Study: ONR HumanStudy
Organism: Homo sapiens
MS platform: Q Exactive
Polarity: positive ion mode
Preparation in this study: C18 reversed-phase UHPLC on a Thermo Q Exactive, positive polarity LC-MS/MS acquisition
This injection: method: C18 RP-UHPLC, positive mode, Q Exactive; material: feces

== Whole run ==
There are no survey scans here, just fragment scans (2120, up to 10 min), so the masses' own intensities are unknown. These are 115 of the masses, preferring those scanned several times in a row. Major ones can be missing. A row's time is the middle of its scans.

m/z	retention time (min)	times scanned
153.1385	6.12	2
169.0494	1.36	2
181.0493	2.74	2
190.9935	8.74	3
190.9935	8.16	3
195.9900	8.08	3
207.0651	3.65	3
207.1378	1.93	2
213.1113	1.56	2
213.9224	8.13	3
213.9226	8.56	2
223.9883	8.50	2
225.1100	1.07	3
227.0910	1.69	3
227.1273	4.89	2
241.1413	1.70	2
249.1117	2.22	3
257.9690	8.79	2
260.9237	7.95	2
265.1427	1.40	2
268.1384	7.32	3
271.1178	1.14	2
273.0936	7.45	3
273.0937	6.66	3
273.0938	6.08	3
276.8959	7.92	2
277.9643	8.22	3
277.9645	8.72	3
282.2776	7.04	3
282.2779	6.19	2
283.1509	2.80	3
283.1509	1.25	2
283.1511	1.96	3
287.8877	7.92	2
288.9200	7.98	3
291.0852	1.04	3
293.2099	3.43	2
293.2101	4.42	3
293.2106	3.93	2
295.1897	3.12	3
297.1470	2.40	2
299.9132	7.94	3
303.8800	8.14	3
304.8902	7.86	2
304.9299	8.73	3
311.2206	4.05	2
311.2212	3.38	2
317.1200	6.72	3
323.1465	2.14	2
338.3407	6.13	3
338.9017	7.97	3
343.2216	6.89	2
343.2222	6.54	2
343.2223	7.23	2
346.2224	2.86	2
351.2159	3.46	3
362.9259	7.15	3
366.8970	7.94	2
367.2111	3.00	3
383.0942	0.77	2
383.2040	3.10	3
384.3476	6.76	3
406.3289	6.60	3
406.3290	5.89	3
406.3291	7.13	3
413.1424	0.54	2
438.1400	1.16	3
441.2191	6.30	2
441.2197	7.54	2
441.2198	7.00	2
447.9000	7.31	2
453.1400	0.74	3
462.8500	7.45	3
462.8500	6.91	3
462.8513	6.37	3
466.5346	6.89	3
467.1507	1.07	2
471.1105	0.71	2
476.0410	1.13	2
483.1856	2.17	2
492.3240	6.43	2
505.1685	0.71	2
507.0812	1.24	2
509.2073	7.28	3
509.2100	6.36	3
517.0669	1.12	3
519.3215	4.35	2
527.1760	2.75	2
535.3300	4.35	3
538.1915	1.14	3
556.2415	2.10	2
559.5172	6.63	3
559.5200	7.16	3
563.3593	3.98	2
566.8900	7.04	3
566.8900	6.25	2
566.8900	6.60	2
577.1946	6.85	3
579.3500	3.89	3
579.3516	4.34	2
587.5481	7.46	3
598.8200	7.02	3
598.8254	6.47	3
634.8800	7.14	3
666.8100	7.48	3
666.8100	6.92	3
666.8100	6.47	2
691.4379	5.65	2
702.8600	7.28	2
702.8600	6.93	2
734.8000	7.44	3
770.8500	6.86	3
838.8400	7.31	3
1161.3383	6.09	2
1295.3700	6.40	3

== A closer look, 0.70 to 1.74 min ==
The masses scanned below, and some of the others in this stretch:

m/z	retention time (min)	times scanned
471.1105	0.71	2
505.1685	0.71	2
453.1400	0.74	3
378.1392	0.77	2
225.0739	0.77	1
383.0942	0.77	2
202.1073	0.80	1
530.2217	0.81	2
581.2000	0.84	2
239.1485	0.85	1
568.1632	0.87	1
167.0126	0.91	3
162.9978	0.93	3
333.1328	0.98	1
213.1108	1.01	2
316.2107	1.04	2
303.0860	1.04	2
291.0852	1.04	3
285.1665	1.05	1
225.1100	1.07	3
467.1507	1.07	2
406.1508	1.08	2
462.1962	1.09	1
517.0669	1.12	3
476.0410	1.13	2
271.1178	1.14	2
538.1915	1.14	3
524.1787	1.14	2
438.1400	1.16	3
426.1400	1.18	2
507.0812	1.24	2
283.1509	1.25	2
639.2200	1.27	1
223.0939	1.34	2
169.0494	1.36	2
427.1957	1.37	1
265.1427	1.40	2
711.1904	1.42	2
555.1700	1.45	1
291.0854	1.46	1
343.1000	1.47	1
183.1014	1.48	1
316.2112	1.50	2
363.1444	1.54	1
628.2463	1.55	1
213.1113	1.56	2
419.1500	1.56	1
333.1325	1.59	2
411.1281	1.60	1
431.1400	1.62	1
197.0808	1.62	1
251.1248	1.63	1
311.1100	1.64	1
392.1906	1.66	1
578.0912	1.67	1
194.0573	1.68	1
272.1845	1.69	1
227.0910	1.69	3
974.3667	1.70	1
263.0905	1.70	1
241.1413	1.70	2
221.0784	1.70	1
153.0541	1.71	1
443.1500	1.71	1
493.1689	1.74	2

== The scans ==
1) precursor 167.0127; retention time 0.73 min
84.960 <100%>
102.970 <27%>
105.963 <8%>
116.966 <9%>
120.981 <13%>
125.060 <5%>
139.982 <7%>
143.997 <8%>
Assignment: Reads as inorganic or metal-containing ion. Estimated probability 0.80.

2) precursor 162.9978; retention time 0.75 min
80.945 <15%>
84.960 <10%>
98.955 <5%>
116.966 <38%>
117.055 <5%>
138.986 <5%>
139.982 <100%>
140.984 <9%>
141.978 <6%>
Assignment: Reads as inorganic or metal-containing ion. Estimated probability 0.80.

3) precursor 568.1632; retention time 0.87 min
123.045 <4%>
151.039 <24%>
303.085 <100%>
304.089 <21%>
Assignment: Best ion formula, uncertain: C25H30NO14+. Estimated probability 0.83.
Annotated peaks: 303.085 C16H15O6+; 151.039 C8H7O3+; 123.045 C7H7O2+

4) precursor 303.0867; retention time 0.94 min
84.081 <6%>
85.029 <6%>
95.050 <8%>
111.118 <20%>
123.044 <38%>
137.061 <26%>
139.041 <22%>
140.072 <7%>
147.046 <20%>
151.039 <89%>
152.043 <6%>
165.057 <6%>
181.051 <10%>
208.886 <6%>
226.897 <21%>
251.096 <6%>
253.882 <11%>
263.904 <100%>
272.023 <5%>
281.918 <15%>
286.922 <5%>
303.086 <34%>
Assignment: Ion C16H15O6+, likely [M+H]+ of C16H14O6; structure open. Much of the strong signal is not assigned to this ion.

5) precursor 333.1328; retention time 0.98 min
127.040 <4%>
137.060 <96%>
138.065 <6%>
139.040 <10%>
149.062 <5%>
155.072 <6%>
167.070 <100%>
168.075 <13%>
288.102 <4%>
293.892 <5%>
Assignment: Ion formula C18H21O6+; adduct and structure open. Estimated probability 1.00.
Annotated peaks: 167.070 C9H11O3+ (C9H10O3 lost); 139.040 C7H7O3+ (C11H14O3 lost); 137.060 C8H9O2+ (C10H12O4 lost); 127.040 C6H7O3+

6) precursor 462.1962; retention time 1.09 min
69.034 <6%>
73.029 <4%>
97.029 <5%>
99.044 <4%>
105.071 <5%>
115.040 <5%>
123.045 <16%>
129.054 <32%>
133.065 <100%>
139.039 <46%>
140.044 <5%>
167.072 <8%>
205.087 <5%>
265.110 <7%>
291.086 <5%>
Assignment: Ion C20H32NO11+, likely [M+NH4]+ of C20H28O11; structure open. Estimated probability 0.94.
Annotated peaks: 205.087 C12H13O3+; 139.039 C7H7O3+; 133.065 C9H9O+; 129.054 C6H9O3+; 123.045 C7H7O2+; 105.071 C8H9+; 99.044 C5H7O2+; 97.029 C5H5O2+; 73.029 C3H5O2+; 69.034 C4H5O+

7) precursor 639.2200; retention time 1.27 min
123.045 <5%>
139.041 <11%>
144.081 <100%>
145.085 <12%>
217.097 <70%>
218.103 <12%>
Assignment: Tentative formulas, best first: C25H39N2O17+, score 0.09. Small ions: 144.081 C10H10N+.

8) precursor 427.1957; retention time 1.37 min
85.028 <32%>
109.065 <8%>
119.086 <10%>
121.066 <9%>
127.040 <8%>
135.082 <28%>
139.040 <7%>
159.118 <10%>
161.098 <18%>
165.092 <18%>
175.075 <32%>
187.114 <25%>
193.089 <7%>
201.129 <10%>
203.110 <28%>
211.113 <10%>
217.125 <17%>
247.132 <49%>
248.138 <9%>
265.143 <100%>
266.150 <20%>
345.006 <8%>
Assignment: Ion C21H31O9+, likely [M+H]+ of C21H30O9; structure open. Estimated probability 0.92.
Annotated peaks: 265.143 C15H21O4+ (C6H10O5 lost); 247.132 C15H19O3+ (C6H12O6 lost); 211.113 C15H15O+; 201.129 C14H17O+; 175.075 C11H11O2+; 139.040 C7H7O3+; 127.040 C6H7O3+; 121.066 C8H9O+; 119.086 C9H11+; 109.065 C7H9O+; 85.028 C4H5O2+

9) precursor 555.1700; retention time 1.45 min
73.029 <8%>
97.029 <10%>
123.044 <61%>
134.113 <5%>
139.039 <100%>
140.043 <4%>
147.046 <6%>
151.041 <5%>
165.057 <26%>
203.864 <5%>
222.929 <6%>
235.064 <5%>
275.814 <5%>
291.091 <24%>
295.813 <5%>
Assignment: Ion formula C25H31O14+; adduct and structure open. Estimated probability 0.99. Class: Flavonoids.
Annotated peaks: 291.091 C8H19O11+; 139.039 C7H7O3+; 123.044 C7H7O2+; 97.029 C5H5O2+; 73.029 C3H5O2+

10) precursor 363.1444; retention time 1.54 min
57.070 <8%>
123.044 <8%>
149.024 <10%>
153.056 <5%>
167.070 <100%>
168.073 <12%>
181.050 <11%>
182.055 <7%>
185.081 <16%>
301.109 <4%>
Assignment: Ion C19H23O7+, likely [M+H]+ of C19H22O7; structure open. Estimated probability 0.93.
Annotated peaks: 301.109 C17H17O5+ (C2H6O2 lost); 185.081 C9H13O4+ (C10H10O3 lost); 181.050 C9H9O4+ (C10H14O3 lost); 167.070 C9H11O3+ (C10H12O4 lost); 149.024 C8H5O3+; 123.044 C7H7O2+; 57.070 C4H9+

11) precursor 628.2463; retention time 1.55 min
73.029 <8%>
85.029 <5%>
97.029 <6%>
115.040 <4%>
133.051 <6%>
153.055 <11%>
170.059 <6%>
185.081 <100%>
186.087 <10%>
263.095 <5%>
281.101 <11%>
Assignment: Ion C25H42NO17+, likely [M+NH4]+ of C25H38O17; structure open. Estimated probability 0.99. Class: Organooxygen compounds.
Candidates for C25H38O17 [M+NH4]+, with the chance of each: COc1cc(OC2OC(COC3OCC(O)C(O)C3O)C(OC3OCC(O)C(O)C3O)C(O)C2O)cc(OC)c1OC (in silico) (0.04); COc1cc(OC2OC(COC3OCC(O)C(O)C3O)C(O)C(O)C2OC2OCC(O)C(O)C2O)cc(OC)c1OC (in silico) (0.03); COc1cc(OC2OC(COC3OCC(OC4OCC(O)C(O)C4O)C(O)C3O)C(O)C(O)C2O)cc(OC)c1OC (in silico) (0.03); not listed (0.90)
Annotated peaks: 281.101 C14H17O6+; 185.081 C9H13O4+; 170.059 C11H8NO+; 153.055 C8H9O3+; 115.040 C5H7O3+; 97.029 C5H5O2+; 85.029 C4H5O2+; 73.029 C3H5O2+

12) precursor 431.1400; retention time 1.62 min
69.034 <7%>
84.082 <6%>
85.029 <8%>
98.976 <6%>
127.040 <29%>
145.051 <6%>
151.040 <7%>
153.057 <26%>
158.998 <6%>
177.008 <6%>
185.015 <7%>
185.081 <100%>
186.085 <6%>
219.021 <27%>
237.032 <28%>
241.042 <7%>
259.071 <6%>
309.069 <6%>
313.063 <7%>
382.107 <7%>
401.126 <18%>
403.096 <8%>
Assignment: Small ions: 85.029 C4H5O2+, 84.082 C5H10N+.

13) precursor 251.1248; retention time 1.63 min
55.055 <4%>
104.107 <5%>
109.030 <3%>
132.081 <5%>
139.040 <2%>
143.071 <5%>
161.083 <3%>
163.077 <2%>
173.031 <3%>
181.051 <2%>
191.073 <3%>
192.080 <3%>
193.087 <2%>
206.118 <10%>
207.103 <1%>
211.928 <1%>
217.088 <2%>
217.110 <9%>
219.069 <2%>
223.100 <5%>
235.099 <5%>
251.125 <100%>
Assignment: Best ion formula, uncertain: C12H20NaO4+. A better scan would help confirm this.

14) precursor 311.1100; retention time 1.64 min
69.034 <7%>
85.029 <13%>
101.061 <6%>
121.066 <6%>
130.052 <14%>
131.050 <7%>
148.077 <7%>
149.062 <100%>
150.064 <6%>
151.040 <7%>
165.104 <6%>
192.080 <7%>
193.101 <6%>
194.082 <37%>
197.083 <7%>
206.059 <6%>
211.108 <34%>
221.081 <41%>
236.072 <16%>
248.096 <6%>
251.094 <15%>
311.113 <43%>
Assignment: Best ion formula, uncertain: C15H19O7+. A better scan would help confirm this.

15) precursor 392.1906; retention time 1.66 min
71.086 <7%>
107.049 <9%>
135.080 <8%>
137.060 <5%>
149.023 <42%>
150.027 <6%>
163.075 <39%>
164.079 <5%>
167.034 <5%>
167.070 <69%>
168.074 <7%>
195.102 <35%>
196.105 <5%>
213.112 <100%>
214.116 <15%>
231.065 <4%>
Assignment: [M+NH4]+ of C17H26O9; a weak lead is Dihydrosyringin, COc1cc(CCCO)cc(OC)c1OC1OC(CO)C(O)C(O)C1O or something close to it. Estimated probability 0.62. Class: Organooxygen compounds.
Annotated peaks: 213.112 C11H17O4+ (C6H13NO5 lost); 195.102 C11H15O3+ (C6H15NO6 lost); 167.070 C9H11O3+; 167.034 C8H7O4+; 163.075 C10H11O2+; 149.023 C8H5O3+; 137.060 C8H9O2+; 135.080 C9H11O+; 107.049 C7H7O+; 71.086 C5H11+

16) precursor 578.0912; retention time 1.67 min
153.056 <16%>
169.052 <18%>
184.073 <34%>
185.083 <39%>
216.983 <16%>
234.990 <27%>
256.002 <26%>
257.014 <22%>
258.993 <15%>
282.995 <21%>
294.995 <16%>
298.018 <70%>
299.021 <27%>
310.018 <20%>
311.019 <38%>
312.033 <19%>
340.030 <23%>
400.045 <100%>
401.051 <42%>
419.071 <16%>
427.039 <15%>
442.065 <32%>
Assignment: Tentative formulas, best first: C28H20NO13+, score 0.19; C25H24NO13S+, score 0.09.

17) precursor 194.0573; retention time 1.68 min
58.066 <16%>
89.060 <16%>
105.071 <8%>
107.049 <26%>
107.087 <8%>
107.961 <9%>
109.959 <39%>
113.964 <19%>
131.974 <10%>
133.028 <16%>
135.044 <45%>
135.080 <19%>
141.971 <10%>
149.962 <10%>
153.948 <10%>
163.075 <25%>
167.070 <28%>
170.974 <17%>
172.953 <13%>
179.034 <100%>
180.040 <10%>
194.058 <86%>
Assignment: Probably not a sample metabolite as such: calcium adduct ion, CaC5H13N3ONa+. Estimated probability 0.57.

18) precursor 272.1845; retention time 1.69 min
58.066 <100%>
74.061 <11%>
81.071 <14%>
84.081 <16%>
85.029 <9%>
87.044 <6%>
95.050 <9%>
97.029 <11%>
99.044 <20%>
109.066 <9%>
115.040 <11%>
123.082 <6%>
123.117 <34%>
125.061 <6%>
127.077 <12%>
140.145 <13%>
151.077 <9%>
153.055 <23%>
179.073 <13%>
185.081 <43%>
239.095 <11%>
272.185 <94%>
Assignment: Ion C14H26NO4+, likely [M+H]+ of C14H25NO4; structure open. Estimated probability 0.81.
Candidates for C14H25NO4 [M+H]+, with the chance of each: COC(=O)CCC(=O)OC1CC(C)(C)NC(C)(C)C1 (0.14); CC1(C)CC(OC(=O)CCCC(=O)O)CC(C)(C)N1 (0.07); CC(CC(=O)OC1CC(C)(C)NC(C)(C)C1)C(=O)O (0.03); not listed (0.76)
Annotated peaks: 272.185 precursor; 185.081 C9H13O4+ (C5H13N lost); 123.117 C9H15+ (C5H11NO4 lost); 123.082 C8H11O+ (C6H15NO3 lost); 109.066 C7H9O+ (C7H17NO3 lost); 99.044 C5H7O2+ (C9H19NO2 lost); 97.029 C5H5O2+ (C9H21NO2 lost); 95.050 C6H7O+ (C8H19NO3 lost); 87.044 C4H7O2+ (C10H19NO2 lost); 85.029 C4H5O2+ (C10H21NO2 lost); 84.081 C5H10N+ (C9H16O4 lost); 81.071 C6H9+ (C8H17NO4 lost); 74.061 C3H8NO+ (C11H18O3 lost); 58.066 C3H8N+

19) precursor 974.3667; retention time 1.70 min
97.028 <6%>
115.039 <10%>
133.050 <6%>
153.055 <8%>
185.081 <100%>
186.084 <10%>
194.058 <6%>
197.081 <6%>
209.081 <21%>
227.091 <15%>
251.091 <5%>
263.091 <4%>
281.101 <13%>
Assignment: Best ion formula, uncertain: C40H64NO26+. Estimated probability 0.67.
Annotated peaks: 281.101 C14H17O6+; 263.091 C14H15O5+; 251.091 C13H15O5+; 227.091 C11H15O5+; 209.081 C11H13O4+; 197.081 C10H13O4+; 185.081 C9H13O4+; 153.055 C8H9O3+; 133.050 C5H9O4+; 115.039 C5H7O3+; 97.028 C5H5O2+

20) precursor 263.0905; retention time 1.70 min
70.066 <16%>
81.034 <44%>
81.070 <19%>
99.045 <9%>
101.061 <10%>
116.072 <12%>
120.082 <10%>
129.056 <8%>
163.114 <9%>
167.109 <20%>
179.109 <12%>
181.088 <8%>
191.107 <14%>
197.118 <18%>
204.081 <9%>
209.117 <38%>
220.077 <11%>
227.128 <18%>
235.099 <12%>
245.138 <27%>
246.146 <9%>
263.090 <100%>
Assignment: Small ions: 116.072 C5H10NO2+, 101.061 C5H9O2+, 99.045 C5H7O2+, 81.070 C6H9+, 70.066 C4H8N+.

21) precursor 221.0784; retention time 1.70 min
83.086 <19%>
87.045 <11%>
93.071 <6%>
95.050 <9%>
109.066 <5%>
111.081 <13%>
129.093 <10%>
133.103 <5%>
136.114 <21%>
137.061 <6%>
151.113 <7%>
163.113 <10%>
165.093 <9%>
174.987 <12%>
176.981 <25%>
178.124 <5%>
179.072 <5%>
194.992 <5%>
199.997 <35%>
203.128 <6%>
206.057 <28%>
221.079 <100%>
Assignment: Best ion formula, uncertain: C10H14NaO4+.

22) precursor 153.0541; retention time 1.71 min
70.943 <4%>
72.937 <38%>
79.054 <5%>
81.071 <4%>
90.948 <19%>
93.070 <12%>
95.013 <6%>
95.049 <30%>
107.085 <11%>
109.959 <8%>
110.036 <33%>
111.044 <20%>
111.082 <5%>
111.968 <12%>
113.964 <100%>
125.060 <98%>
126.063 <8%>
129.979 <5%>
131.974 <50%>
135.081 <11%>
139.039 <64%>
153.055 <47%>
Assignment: Ion C8H9O3+, likely [M+H]+ of C8H8O3; structure open. Estimated probability 0.74.
Candidates for C8H8O3 [M+H]+, with the chance of each: Vanillin, COc1cc(C=O)ccc1O (0.12); Ortho-Vanillin, COc1cccc(C=O)c1O (0.12); 2-Hydroxy-5-methoxybenzaldehyde, COc1ccc(O)c(C=O)c1 (0.11); not listed (0.65)
Annotated peaks: 153.055 precursor; 139.039 C7H7O3+ (CH2 lost); 125.060 C7H9O2+ (CO lost); 111.044 C6H7O2+ (C2H2O lost); 95.049 C6H7O+ (C2H2O2 lost); 95.013 C5H3O2+ (C3H6O lost); 81.071 C6H9+ (C2O3 lost); 79.054 C6H7+ (C2H2O3 lost)

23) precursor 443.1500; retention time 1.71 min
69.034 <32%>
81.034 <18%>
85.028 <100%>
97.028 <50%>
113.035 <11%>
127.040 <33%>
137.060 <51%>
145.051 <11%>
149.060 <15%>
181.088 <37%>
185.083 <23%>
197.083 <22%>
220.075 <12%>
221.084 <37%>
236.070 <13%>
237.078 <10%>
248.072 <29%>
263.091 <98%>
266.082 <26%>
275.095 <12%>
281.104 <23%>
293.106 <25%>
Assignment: Small ions: 85.028 C4H5O2+, 69.034 C4H5O+.

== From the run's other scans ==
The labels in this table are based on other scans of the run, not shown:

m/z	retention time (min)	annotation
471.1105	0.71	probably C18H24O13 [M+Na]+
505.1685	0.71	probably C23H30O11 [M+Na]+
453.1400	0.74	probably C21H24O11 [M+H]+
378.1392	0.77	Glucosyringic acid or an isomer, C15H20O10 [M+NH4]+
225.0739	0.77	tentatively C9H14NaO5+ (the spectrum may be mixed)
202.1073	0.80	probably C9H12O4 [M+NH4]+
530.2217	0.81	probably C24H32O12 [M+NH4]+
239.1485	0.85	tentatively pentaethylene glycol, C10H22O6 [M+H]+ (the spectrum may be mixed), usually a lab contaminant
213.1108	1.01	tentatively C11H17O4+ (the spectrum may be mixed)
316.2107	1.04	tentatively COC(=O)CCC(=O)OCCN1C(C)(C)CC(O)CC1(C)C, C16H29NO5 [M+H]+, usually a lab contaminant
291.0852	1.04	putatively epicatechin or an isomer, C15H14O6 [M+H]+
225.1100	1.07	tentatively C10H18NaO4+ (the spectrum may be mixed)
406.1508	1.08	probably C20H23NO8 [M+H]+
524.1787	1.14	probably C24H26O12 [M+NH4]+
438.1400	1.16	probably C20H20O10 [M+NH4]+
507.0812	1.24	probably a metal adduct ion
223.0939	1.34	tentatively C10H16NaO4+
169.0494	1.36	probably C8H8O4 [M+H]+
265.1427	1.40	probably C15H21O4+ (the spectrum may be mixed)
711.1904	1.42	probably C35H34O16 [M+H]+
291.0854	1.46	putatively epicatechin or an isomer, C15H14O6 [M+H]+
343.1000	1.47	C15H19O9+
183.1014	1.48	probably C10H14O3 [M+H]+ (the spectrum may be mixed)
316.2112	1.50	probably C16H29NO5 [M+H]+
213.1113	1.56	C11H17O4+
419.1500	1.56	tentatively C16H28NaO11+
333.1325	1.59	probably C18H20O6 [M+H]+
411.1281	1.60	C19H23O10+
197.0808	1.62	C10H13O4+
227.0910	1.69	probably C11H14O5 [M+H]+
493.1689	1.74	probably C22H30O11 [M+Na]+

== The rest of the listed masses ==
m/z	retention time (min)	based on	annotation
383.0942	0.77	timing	probably [M+Na]+ of the molecule that gives 378.1392 (Glucosyringic acid or an isomer)
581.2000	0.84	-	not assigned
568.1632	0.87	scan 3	tentatively C25H30NO14+
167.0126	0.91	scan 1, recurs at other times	probably an inorganic or metal-containing ion (perhaps background, or a peak's tail)
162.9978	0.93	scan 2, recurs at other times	probably an inorganic or metal-containing ion (perhaps background, or a peak's tail)
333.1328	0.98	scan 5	C18H21O6+
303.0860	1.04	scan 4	probably C16H14O6 [M+H]+ (the spectrum may be mixed)
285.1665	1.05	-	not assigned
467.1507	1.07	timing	probably [M+Na]+ of the molecule that gives 462.1962 (C20H28O11)
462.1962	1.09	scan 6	probably C20H28O11 [M+NH4]+
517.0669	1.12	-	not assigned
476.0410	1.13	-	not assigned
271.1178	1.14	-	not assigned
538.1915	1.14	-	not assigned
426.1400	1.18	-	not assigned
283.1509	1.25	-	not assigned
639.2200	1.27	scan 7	not assigned
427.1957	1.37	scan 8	probably C21H30O9 [M+H]+
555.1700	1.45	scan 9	C25H31O14+
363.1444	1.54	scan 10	probably C19H22O7 [M+H]+
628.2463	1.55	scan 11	probably C25H38O17 [M+NH4]+
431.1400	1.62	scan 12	not assigned
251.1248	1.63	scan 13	tentatively C12H20NaO4+
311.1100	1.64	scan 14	tentatively C15H19O7+
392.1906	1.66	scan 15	tentatively Dihydrosyringin or an isomer, C17H26O9 [M+NH4]+
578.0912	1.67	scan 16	not assigned
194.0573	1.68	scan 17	probably a calcium adduct ion
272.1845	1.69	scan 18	probably C14H25NO4 [M+H]+
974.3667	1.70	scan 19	tentatively C40H64NO26+
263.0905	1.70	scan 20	not assigned
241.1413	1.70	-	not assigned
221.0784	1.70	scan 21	tentatively C10H14NaO4+
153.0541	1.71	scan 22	probably C8H8O3 [M+H]+
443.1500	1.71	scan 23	not assigned

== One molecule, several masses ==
- At 0.77 min, 2 masses probably come from one molecule, Glucosyringic acid or an isomer (C15H20O10): 378.1392 [M+NH4]+ and 383.0942 [M+Na]+.
- At 1.09 min, 2 masses probably come from one molecule, C20H28O11: 462.1962 [M+NH4]+ and 467.1507 [M+Na]+.